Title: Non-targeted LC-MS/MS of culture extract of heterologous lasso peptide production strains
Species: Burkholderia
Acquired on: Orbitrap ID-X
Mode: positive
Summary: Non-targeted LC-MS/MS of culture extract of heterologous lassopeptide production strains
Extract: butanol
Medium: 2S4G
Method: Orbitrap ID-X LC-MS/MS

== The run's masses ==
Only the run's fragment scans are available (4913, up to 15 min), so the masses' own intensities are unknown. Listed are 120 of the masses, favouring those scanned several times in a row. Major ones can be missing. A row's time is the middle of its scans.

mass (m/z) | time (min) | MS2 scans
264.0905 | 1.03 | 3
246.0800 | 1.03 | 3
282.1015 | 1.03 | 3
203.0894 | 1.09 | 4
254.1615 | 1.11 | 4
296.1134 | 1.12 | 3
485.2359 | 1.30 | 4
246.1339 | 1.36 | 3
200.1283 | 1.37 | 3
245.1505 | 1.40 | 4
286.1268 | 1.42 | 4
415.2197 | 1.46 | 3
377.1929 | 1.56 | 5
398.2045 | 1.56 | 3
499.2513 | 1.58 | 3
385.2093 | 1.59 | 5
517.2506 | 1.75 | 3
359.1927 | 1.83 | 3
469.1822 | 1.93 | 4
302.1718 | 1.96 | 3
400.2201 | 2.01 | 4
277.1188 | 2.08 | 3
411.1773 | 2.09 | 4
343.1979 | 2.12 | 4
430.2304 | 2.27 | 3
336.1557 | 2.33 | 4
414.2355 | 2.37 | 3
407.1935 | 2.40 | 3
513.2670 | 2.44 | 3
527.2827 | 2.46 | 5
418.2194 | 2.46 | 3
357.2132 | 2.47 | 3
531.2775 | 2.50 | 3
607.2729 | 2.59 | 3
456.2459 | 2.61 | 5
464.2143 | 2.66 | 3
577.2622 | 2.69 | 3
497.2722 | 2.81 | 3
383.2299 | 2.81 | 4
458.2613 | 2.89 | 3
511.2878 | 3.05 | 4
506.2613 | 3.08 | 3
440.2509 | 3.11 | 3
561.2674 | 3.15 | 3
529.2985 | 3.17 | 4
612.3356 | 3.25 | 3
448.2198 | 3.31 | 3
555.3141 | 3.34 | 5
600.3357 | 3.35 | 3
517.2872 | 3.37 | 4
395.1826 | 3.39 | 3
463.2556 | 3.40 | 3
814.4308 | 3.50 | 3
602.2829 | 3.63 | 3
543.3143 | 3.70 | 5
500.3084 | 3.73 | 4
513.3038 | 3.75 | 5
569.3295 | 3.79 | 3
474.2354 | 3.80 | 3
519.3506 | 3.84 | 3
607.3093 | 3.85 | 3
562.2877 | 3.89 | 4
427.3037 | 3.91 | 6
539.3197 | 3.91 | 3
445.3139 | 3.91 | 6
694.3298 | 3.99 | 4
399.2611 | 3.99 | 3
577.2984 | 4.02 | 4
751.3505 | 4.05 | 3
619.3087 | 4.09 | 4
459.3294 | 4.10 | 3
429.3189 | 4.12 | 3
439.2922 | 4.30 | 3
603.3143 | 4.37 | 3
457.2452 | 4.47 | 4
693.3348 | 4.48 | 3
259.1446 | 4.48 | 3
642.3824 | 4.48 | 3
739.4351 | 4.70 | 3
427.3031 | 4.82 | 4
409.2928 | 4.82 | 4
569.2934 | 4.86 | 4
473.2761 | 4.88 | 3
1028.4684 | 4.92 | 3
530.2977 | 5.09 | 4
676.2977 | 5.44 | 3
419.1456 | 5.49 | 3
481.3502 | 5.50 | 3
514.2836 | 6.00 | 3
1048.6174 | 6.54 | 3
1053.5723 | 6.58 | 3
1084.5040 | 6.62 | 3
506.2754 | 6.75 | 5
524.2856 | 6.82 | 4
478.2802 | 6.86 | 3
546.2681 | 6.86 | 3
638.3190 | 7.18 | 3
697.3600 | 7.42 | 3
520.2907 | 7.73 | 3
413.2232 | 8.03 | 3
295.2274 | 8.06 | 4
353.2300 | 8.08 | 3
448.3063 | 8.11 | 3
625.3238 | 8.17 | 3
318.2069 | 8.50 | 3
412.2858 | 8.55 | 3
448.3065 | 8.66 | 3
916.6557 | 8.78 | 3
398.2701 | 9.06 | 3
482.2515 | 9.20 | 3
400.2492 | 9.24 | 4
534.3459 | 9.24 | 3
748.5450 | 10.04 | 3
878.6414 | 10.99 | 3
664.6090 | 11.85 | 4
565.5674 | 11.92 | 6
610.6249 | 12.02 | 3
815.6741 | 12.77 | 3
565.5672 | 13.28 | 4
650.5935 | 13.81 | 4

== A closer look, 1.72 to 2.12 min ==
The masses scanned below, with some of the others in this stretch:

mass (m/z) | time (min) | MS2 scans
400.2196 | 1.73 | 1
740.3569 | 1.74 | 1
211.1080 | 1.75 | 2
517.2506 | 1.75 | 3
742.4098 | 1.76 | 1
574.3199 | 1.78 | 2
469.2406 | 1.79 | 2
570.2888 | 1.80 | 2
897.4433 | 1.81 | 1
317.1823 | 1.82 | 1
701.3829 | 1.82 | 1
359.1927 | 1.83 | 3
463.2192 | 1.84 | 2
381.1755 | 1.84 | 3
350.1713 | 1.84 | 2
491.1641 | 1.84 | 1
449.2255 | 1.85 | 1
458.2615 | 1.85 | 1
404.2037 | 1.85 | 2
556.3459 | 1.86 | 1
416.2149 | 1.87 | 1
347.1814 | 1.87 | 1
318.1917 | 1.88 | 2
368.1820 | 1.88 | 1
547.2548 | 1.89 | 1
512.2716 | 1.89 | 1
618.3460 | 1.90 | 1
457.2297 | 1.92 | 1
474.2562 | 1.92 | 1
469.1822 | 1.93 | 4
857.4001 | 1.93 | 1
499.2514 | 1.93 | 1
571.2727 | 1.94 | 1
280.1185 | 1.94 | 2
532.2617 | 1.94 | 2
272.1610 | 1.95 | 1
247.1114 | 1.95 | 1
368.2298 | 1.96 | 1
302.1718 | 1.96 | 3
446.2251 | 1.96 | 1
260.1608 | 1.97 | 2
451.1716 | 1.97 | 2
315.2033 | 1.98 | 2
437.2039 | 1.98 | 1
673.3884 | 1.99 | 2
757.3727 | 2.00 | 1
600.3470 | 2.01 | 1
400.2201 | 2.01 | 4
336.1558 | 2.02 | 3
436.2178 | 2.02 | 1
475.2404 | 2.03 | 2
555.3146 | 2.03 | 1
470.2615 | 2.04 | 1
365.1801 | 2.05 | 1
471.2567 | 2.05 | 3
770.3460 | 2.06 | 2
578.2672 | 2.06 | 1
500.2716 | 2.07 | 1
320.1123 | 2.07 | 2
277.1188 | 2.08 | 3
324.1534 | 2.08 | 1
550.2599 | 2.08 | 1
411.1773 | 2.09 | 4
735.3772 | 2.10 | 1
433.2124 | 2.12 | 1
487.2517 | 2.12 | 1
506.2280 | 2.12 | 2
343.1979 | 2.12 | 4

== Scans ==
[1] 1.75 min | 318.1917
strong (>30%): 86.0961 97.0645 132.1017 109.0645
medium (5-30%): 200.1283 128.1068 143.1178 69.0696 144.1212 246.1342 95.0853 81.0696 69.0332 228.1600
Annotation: C15H28NO6+; most likely C15H27NO6 as [M+H]+. No structure assigned.
Annotated peaks: 69.0332 = C4H5O+; 69.0696 = C5H9+; 81.0696 = C6H9+; 86.0961 = C5H12N+; 95.0853 = C7H11+; 97.0645 = C6H9O+; 109.0645 = C7H9O+; 128.1068 = C7H14NO+; 132.1017 = C6H14NO2+; 200.1283 = C10H18NO3+; 228.1600 = C12H22NO3+ (loss of C3H6O3); 246.1342 = C11H20NO5+ (loss of C4H8O)

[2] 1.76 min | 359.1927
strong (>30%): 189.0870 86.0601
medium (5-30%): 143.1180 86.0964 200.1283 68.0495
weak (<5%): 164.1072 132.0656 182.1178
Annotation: C15H27N4O6+; most likely C15H26N4O6 as [M+H]+. No structure assigned.
Candidates for C15H26N4O6 [M+H]+, with the chance of each: CC(C)CC(NC(=O)CN)C(=O)N1CC(O)CC1C(=O)NCC(=O)O (in silico), p=0.10; CCC(C)C(NC(=O)CN)C(=O)N1CC(O)CC1C(=O)NCC(=O)O (in silico), p=0.04; other, p=0.86
Annotated peaks: 68.0495 = C4H6N+; 86.0601 = C4H8NO+; 86.0964 = C5H12N+; 143.1180 = C7H15N2O+; 164.1072 = C10H14NO+; 189.0870 = C7H13N2O4+; 200.1283 = C10H18NO3+

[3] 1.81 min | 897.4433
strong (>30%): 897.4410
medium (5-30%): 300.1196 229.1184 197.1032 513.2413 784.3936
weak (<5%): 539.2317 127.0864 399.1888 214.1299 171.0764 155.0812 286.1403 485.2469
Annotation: Best ion formula, uncertain: C40H62N10NaO12+. Another ion of the same compound would help confirm this.
Annotated peaks: 127.0864 = C6H11N2O+; 155.0812 = C7H11N2O2+; 171.0764 = C7H11N2O3+; 197.1032 = C8H13N4O2+; 214.1299 = C8H16N5O2+; 229.1184 = C10H17N2O4+; 784.3936 = C35H55N9NaO10+; 897.4410 = C40H62N10NaO12+ (precursor)

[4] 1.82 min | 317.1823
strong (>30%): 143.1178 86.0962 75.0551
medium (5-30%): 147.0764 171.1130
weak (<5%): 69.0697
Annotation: C13H25N4O5+; most likely C13H24N4O5 as [M+H]+. No structure assigned. Class: Polypeptides.
Annotated peaks: 69.0697 = C5H9+; 75.0551 = C2H7N2O+; 86.0962 = C5H12N+; 143.1178 = C7H15N2O+; 147.0764 = C5H11N2O3+; 171.1130 = C8H15N2O2+

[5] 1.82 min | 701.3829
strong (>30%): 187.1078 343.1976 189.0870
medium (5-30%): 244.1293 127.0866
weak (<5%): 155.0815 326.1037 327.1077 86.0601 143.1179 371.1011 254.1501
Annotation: Best ion formula, uncertain: C30H53N8O11+. Another ion of the same compound would help confirm this.
Annotated peaks: 127.0866 = C6H11N2O+; 155.0815 = C7H11N2O2+; 187.1078 = C8H15N2O3+; 189.0870 = C7H13N2O4+; 244.1293 = C10H18N3O4+

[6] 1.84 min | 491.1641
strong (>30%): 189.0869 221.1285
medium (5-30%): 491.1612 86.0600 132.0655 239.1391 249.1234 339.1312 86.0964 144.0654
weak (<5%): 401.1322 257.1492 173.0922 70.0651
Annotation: C21H28N2NaO10+; most likely C21H28N2O10 as [M+Na]+. No structure assigned. Another ion of the same compound would help confirm this.
Annotated peaks: 70.0651 = C4H8N+; 86.0600 = C4H8NO+; 86.0964 = C5H12N+; 132.0655 = C5H10NO3+; 144.0654 = C6H10NO3+; 173.0922 = C7H13N2O3+; 189.0869 = C7H13N2O4+; 221.1285 = C12H17N2O2+; 239.1391 = C12H19N2O3+; 249.1234 = C13H17N2O3+; 257.1492 = C12H21N2O4+; 339.1312 = C17H20N2NaO4+; 401.1322 = C18H22N2NaO7+ (loss of C3H6O3); 491.1612 = C21H28N2NaO10+ (precursor)

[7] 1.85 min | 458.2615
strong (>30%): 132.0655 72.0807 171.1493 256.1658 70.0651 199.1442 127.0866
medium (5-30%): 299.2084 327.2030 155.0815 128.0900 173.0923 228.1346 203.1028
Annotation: C20H36N5O7+; most likely C20H35N5O7 as [M+H]+. No structure assigned. Class: Carboxylic acids and derivatives.
Annotated peaks: 70.0651 = C4H8N+; 72.0807 = C4H10N+; 127.0866 = C6H11N2O+; 132.0655 = C5H10NO3+; 155.0815 = C7H11N2O2+; 171.1493 = C9H19N2O+; 173.0923 = C7H13N2O3+; 199.1442 = C10H19N2O2+; 203.1028 = C8H15N2O4+; 228.1346 = C10H18N3O3+; 256.1658 = C12H22N3O3+; 299.2084 = C14H27N4O3+; 327.2030 = C15H27N4O4+

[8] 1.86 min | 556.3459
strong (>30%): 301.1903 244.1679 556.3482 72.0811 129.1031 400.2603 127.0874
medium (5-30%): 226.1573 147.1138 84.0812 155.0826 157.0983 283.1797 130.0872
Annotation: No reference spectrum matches. Formula: undetermined. Small ions: 84.0812 C5H10N+, 72.0811 C4H10N+. Commonly read as 84.0812 (lysine or pipecolate immonium), though other structures fit.

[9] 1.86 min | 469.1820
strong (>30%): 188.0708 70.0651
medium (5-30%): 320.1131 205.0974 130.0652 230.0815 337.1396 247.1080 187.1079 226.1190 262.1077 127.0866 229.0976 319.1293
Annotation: Comes out with scan 6, and the two masses fit one molecule, C21H28N2O10, as [M+Na]+ there and [M+H]+ here. So this ion is probably C21H29N2O10+.
Annotated peaks: 70.0651 = C4H8N+; 127.0866 = C6H11N2O+; 130.0652 = C9H8N+; 187.1079 = C8H15N2O3+; 188.0708 = C11H10NO2+; 205.0974 = C11H13N2O2+; 229.0976 = C13H13N2O2+; 230.0815 = C13H12NO3+; 247.1080 = C13H15N2O3+; 262.1077 = C14H16NO4+; 319.1293 = C16H19N2O5+; 320.1131 = C16H18NO6+; 337.1396 = C16H21N2O6+

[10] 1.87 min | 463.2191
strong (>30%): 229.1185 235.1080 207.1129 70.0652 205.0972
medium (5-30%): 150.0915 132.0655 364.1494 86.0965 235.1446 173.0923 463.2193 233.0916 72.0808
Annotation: Ion formula C22H31N4O7+; adduct and structure open.
Annotated peaks: 70.0652 = C4H8N+; 72.0808 = C4H10N+; 86.0965 = C5H12N+; 132.0655 = C5H10NO3+; 150.0915 = C9H12NO+; 173.0923 = C7H13N2O3+; 205.0972 = C11H13N2O2+; 207.1129 = C11H15N2O2+; 229.1185 = C10H17N2O4+; 233.0916 = C12H13N2O3+; 235.1080 = C12H15N2O3+; 235.1446 = C13H19N2O2+; 364.1494 = C17H22N3O6+ (loss of C5H9NO); 463.2193 = C22H31N4O7+ (precursor)

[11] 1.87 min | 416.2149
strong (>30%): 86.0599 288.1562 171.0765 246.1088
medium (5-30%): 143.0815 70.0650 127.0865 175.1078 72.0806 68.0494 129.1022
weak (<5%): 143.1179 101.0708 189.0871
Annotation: C17H30N5O7+; most likely C17H29N5O7 as [M+H]+. No structure assigned.
Annotated peaks: 68.0494 = C4H6N+; 70.0650 = C4H8N+; 72.0806 = C4H10N+; 86.0599 = C4H8NO+; 101.0708 = C4H9N2O+; 127.0865 = C6H11N2O+; 129.1022 = C6H13N2O+; 143.0815 = C6H11N2O2+; 143.1179 = C7H15N2O+; 171.0765 = C7H11N2O3+; 175.1078 = C7H15N2O3+; 189.0871 = C7H13N2O4+; 246.1088 = C9H16N3O5+; 288.1562 = C12H22N3O5+

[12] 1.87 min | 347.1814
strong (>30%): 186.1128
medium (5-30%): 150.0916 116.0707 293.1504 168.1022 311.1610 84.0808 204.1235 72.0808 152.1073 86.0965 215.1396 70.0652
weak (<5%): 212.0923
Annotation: C15H27N2O7+; most likely C15H26N2O7 as [M+H]+. No structure assigned. Class: Carboxylic acids and derivatives.
Annotated peaks: 70.0652 = C4H8N+; 72.0808 = C4H10N+; 84.0808 = C5H10N+; 86.0965 = C5H12N+; 116.0707 = C5H10NO2+; 150.0916 = C9H12NO+; 152.1073 = C9H14NO+; 168.1022 = C9H14NO2+; 186.1128 = C9H16NO3+; 204.1235 = C9H18NO4+; 212.0923 = C10H14NO4+; 215.1396 = C10H19N2O3+; 293.1504 = C15H21N2O4+ (loss of 3 H2O); 311.1610 = C15H23N2O5+ (loss of 2 H2O)

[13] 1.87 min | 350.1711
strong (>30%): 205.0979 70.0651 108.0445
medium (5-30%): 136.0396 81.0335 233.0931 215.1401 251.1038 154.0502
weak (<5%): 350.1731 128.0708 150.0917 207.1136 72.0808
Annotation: Ion formula C17H24N3O5+; adduct and structure open.
Annotated peaks: 70.0651 = C4H8N+; 81.0335 = C5H5O+; 108.0445 = C6H6NO+; 128.0708 = C6H10NO2+; 136.0396 = C7H6NO2+; 150.0917 = C9H12NO+; 154.0502 = C7H8NO3+; 205.0979 = C11H13N2O2+; 233.0931 = C12H13N2O3+; 350.1731 = C17H24N3O5+ (precursor)

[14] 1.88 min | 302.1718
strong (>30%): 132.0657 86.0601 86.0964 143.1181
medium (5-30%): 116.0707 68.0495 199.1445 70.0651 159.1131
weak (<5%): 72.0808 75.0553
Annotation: C13H24N3O5+; most likely C13H23N3O5 as [M+H]+. No structure assigned.
Candidates for C13H23N3O5 [M+H]+, with the chance of each: CC(C)CC(NC(=O)CN)C(=O)N1CC(O)CC1C(=O)O, p=0.27; CCC(C)C(NC(=O)CN)C(=O)N1CC(O)CC1C(=O)O (in silico), p=0.06; other, p=0.67
Annotated peaks: 68.0495 = C4H6N+; 70.0651 = C4H8N+; 72.0808 = C4H10N+; 86.0601 = C4H8NO+; 86.0964 = C5H12N+; 116.0707 = C5H10NO2+; 132.0657 = C5H10NO3+; 143.1181 = C7H15N2O+; 159.1131 = C7H15N2O2+; 199.1445 = C10H19N2O2+

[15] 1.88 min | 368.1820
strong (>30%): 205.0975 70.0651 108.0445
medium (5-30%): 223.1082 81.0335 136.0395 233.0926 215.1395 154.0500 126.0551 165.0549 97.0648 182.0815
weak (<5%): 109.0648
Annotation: C17H26N3O6+; most likely C17H25N3O6 as [M+H]+. No structure assigned.
Annotated peaks: 70.0651 = C4H8N+; 81.0335 = C5H5O+; 97.0648 = C6H9O+; 108.0445 = C6H6NO+; 109.0648 = C7H9O+; 126.0551 = C6H8NO2+; 136.0395 = C7H6NO2+; 154.0500 = C7H8NO3+; 165.0549 = C9H9O3+; 182.0815 = C9H12NO3+; 205.0975 = C11H13N2O2+; 215.1395 = C10H19N2O3+; 223.1082 = C11H15N2O3+; 233.0926 = C12H13N2O3+

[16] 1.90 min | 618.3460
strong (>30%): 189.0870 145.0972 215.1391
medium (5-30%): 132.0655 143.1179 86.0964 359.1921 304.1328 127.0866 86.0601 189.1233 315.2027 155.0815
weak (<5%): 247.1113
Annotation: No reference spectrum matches. Formula: undetermined. Small ions: 155.0815 C7H11N2O2+, 145.0972 C6H13N2O2+, 143.1179 C7H15N2O+, 132.0655 C5H10NO3+, 127.0866 C6H11N2O+, 86.0964 C5H12N+, 86.0601 C4H8NO+. Commonly read as 86.0964 (leucine or isoleucine immonium), though other structures fit.

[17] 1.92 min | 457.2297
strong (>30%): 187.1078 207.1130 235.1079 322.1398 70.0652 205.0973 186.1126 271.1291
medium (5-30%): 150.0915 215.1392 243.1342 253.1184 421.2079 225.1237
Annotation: Best ion formula, uncertain: C20H33N4O8+.
Candidates for C20H32N4O8 [M+H]+, with the chance of each: COC(=O)CNC(=O)C1CCCN1C(=O)C(CCCCNC(=O)CCC(=O)O)NC(C)=O (in silico), p=0.11; other, p=0.89
Annotated peaks: 70.0652 = C4H8N+; 150.0915 = C9H12NO+; 186.1126 = C9H16NO3+; 187.1078 = C8H15N2O3+; 205.0973 = C11H13N2O2+; 207.1130 = C11H15N2O2+; 215.1392 = C10H19N2O3+; 225.1237 = C11H17N2O3+; 235.1079 = C12H15N2O3+; 243.1342 = C11H19N2O4+; 253.1184 = C12H17N2O4+; 271.1291 = C12H19N2O5+; 322.1398 = C15H20N3O5+; 421.2079 = C20H29N4O6+ (loss of 2 H2O)

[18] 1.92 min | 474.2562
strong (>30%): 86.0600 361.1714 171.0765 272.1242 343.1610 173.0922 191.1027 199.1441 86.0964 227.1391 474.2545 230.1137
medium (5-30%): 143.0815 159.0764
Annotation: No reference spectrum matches. Candidate ion formulas, none certain: C20H36N5O8+ 0.60. The first would be C20H35N5O8 as [M+H]+. Under C20H36N5O8+: assigned product ions: 361.1714 C14H25N4O7+, 343.1610 C14H23N4O6+, 272.1242 C11H18N3O5+, 230.1137 C9H16N3O4+, 227.1391 C11H19N2O3+, 199.1441 C10H19N2O2+, 191.1027 C7H15N2O4+, 173.0922 C7H13N2O3+, 171.0765 C7H11N2O3+, 159.0764 C6H11N2O3+, 143.0815 C6H11N2O2+, 86.0964 C5H12N+, 86.0600 C4H8NO+.

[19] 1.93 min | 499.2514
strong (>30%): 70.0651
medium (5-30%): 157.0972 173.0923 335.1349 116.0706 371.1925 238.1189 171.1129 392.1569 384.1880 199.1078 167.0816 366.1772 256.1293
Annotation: Best ion formula, uncertain: C21H35N6O8+. A better scan would help confirm this.
Annotated peaks: 70.0651 = C4H8N+; 116.0706 = C5H10NO2+; 157.0972 = C7H13N2O2+; 167.0816 = C8H11N2O2+; 171.1129 = C8H15N2O2+; 173.0923 = C7H13N2O3+; 199.1078 = C9H15N2O3+; 238.1189 = C11H16N3O3+; 256.1293 = C11H18N3O4+; 335.1349 = C15H19N4O5+; 366.1772 = C16H24N5O5+; 371.1925 = C16H27N4O6+; 384.1880 = C16H26N5O6+

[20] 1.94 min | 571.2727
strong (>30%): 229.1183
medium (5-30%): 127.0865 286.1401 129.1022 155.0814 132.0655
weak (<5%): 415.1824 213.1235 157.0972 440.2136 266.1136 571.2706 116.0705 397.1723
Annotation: C24H39N6O10+; most likely C24H38N6O10 as [M+H]+. No structure assigned.
Annotated peaks: 127.0865 = C6H11N2O+; 129.1022 = C6H13N2O+; 132.0655 = C5H10NO3+; 155.0814 = C7H11N2O2+; 157.0972 = C7H13N2O2+; 213.1235 = C10H17N2O3+; 229.1183 = C10H17N2O4+; 286.1401 = C12H20N3O5+; 415.1824 = C17H27N4O8+; 571.2706 = C24H39N6O10+ (precursor)

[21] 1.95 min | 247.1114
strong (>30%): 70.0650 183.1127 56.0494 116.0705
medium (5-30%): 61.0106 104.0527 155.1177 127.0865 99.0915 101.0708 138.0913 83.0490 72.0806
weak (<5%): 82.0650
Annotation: C10H19N2O3S+; most likely C10H18N2O3S as [M+H]+. No structure assigned. Class: Carboxylic acids and derivatives.
Annotated peaks: 56.0494 = C3H6N+; 61.0106 = C2H5S+; 70.0650 = C4H8N+; 72.0806 = C4H10N+; 82.0650 = C5H8N+; 83.0490 = C5H7O+; 99.0915 = C5H11N2+; 101.0708 = C4H9N2O+; 104.0527 = C4H10NS+; 116.0705 = C5H10NO2+; 127.0865 = C6H11N2O+; 138.0913 = C8H12NO+; 155.1177 = C8H15N2O+ (loss of C2H4O2S); 183.1127 = C9H15N2O2+ (loss of CH4OS)

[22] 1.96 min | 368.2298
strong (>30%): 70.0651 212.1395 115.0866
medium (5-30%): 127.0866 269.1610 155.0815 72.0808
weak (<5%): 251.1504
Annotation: C17H30N5O4+; most likely C17H29N5O4 as [M+H]+. No structure assigned. Class: Polypeptides.
Candidates for C17H29N5O4 [M+H]+, with the chance of each: CC(C)C(N)C(=O)NCC(=O)N1CCCC1C(=O)N1CCCC1C(N)=O (in silico), p=0.17; other, p=0.83
Annotated peaks: 70.0651 = C4H8N+; 72.0808 = C4H10N+; 115.0866 = C5H11N2O+; 127.0866 = C6H11N2O+; 155.0815 = C7H11N2O2+; 212.1395 = C10H18N3O2+; 269.1610 = C12H21N4O3+ (loss of C5H9NO)

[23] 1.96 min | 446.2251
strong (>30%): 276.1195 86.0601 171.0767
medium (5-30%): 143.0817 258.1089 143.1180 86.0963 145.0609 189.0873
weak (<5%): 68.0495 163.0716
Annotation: C18H32N5O8+; most likely C18H31N5O8 as [M+H]+. No structure assigned.
Candidates for C18H31N5O8 [M+H]+, with the chance of each: CC(C)CC(NC(=O)CN)C(=O)N1CC(O)CC1C(=O)NCC(=O)NC(CO)C(=O)O (in silico), p=0.07; CCC(C)C(NC(=O)CN)C(=O)N1CC(O)CC1C(=O)NCC(=O)NC(CO)C(=O)O (in silico), p=0.04; other, p=0.89
Annotated peaks: 68.0495 = C4H6N+; 86.0601 = C4H8NO+; 86.0963 = C5H12N+; 143.0817 = C6H11N2O2+; 143.1180 = C7H15N2O+; 145.0609 = C5H9N2O3+; 171.0767 = C7H11N2O3+; 189.0873 = C7H13N2O4+; 258.1089 = C10H16N3O5+; 276.1195 = C10H18N3O6+

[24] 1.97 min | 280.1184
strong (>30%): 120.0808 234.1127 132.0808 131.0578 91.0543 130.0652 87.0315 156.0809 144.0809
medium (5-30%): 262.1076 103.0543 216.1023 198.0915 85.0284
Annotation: Ion formula C14H18NO5+; adduct and structure open.
Annotated peaks: 85.0284 = C4H5O2+; 91.0543 = C7H7+; 103.0543 = C8H7+; 120.0808 = C8H10N+; 130.0652 = C9H8N+; 132.0808 = C9H10N+; 144.0809 = C10H10N+; 156.0809 = C11H10N+; 198.0915 = C13H12NO+; 216.1023 = C13H14NO2+ (loss of CH2O2 + H2O); 234.1127 = C13H16NO3+ (loss of CH2O2); 262.1076 = C14H16NO4+ (loss of H2O)

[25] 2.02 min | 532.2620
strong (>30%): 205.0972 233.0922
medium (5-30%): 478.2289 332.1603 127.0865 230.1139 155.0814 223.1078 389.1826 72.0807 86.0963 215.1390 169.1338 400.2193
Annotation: Best ion formula, uncertain: C22H38N5O10+. A better scan would help confirm this.
Annotated peaks: 72.0807 = C4H10N+; 86.0963 = C5H12N+; 127.0865 = C6H11N2O+; 155.0814 = C7H11N2O2+; 169.1338 = C9H17N2O+; 205.0972 = C11H13N2O2+; 215.1390 = C10H19N2O3+; 223.1078 = C11H15N2O3+; 230.1139 = C9H16N3O4+; 233.0922 = C12H13N2O3+; 389.1826 = C19H25N4O5+; 400.2193 = C17H30N5O6+; 478.2289 = C22H32N5O7+ (loss of 3 H2O)

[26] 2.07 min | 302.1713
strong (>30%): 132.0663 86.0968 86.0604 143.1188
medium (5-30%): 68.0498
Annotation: C13H24N3O5+; most likely C13H23N3O5 as [M+H]+. No structure assigned. Class: Carboxylic acids and derivatives.
Candidates for C13H23N3O5 [M+H]+, with the chance of each: CC(C)CC(NC(=O)CN)C(=O)N1CC(O)CC1C(=O)O, p=0.27; CCC(C)C(NC(=O)CN)C(=O)N1CC(O)CC1C(=O)O (in silico), p=0.06; other, p=0.67
Annotated peaks: 68.0498 = C4H6N+; 86.0604 = C4H8NO+; 86.0968 = C5H12N+; 132.0663 = C5H10NO3+; 143.1188 = C7H15N2O+

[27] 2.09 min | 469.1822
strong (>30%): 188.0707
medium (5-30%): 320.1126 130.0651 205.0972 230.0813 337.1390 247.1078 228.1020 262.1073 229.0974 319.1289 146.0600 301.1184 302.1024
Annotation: This mass peaks at the same time as that of scan 6, and the two masses fit one molecule, C21H28N2O10, as [M+Na]+ there and [M+H]+ here. That would make the ion C21H29N2O10+.
Annotated peaks: 130.0651 = C9H8N+; 146.0600 = C9H8NO+; 188.0707 = C11H10NO2+; 205.0972 = C11H13N2O2+; 228.1020 = C14H14NO2+; 229.0974 = C13H13N2O2+; 230.0813 = C13H12NO3+; 247.1078 = C13H15N2O3+; 262.1073 = C14H16NO4+; 301.1184 = C16H17N2O4+; 302.1024 = C16H16NO5+; 319.1289 = C16H19N2O5+; 320.1126 = C16H18NO6+; 337.1390 = C16H21N2O6+

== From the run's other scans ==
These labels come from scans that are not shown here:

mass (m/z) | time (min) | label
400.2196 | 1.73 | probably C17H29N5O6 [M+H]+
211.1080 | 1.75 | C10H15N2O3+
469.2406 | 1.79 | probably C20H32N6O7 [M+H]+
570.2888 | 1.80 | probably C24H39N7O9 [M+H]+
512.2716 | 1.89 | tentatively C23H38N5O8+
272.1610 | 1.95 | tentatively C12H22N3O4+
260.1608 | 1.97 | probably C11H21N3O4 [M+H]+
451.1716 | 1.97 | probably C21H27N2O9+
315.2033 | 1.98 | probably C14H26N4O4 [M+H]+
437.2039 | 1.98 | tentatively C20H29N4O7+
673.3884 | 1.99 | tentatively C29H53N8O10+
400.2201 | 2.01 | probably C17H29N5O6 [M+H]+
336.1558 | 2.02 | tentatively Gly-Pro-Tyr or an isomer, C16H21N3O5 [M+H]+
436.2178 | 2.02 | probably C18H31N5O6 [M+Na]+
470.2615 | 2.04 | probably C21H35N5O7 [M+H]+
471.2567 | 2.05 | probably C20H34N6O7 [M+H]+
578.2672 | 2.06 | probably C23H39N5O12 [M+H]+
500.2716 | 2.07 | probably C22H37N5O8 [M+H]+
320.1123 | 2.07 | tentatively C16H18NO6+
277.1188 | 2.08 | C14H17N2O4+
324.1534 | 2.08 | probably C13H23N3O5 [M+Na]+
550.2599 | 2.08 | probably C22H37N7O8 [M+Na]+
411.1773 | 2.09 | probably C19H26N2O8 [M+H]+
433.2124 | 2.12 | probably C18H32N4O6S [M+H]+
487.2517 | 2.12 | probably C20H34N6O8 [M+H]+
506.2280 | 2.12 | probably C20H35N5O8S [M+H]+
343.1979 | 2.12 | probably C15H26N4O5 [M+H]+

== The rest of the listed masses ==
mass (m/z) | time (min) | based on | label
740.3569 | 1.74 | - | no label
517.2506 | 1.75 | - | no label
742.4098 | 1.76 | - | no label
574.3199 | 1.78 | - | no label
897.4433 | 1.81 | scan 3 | tentatively C40H62N10NaO12+
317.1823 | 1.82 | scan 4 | probably C13H24N4O5 [M+H]+
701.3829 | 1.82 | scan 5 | tentatively C30H53N8O11+
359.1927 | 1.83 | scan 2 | probably C15H26N4O6 [M+H]+
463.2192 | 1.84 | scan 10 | C22H31N4O7+
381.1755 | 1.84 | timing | probably [M+Na]+ of the molecule that gives 359.1927 (C15H26N4O6)
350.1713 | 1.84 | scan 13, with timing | probably [M+H-H2O]+ of the molecule that gives 368.1820 (C17H25N3O6)
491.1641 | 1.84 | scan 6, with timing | probably [M+Na]+ of the molecule that gives 469.1822 (C21H28N2O10)
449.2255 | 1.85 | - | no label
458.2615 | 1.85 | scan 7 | probably C20H35N5O7 [M+H]+
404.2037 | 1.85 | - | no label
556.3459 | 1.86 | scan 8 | no label
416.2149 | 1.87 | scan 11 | probably C17H29N5O7 [M+H]+
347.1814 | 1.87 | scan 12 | probably C15H26N2O7 [M+H]+
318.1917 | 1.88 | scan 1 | probably C15H27NO6 [M+H]+
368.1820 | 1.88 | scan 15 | probably C17H25N3O6 [M+H]+
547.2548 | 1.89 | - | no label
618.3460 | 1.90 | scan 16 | no label
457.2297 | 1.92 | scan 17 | tentatively C20H33N4O8+
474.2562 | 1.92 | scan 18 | no label
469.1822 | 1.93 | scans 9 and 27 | probably C21H28N2O10 [M+H]+
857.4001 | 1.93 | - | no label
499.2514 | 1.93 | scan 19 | tentatively C21H35N6O8+
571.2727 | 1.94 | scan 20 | probably C24H38N6O10 [M+H]+
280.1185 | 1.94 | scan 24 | C14H18NO5+
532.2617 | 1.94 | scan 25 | tentatively C22H38N5O10+
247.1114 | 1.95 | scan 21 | probably C10H18N2O3S [M+H]+
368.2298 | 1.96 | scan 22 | probably C17H29N5O4 [M+H]+
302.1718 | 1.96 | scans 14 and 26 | probably C13H23N3O5 [M+H]+
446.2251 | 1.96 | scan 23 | probably C18H31N5O8 [M+H]+
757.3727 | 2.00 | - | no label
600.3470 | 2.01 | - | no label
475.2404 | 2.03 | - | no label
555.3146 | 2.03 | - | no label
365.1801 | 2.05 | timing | probably [M+Na]+ of the molecule that gives 343.1979 (C15H26N4O5)
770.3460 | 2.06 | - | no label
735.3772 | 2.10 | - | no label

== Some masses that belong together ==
- At 1.83 min, 2 masses probably come from one molecule, C15H26N4O6: 359.1927 [M+H]+ and 381.1755 [M+Na]+.
- At 1.88 min, 2 masses probably come from one molecule, C17H25N3O6: 368.1820 [M+H]+ and 350.1713 [M+H-H2O]+.
- At 1.93 min, 2 masses probably come from one molecule, C21H28N2O10: 469.1822 [M+H]+ and 491.1641 [M+Na]+.
- At 2.12 min, 2 masses probably come from one molecule, C15H26N4O5: 343.1979 [M+H]+ and 365.1801 [M+Na]+.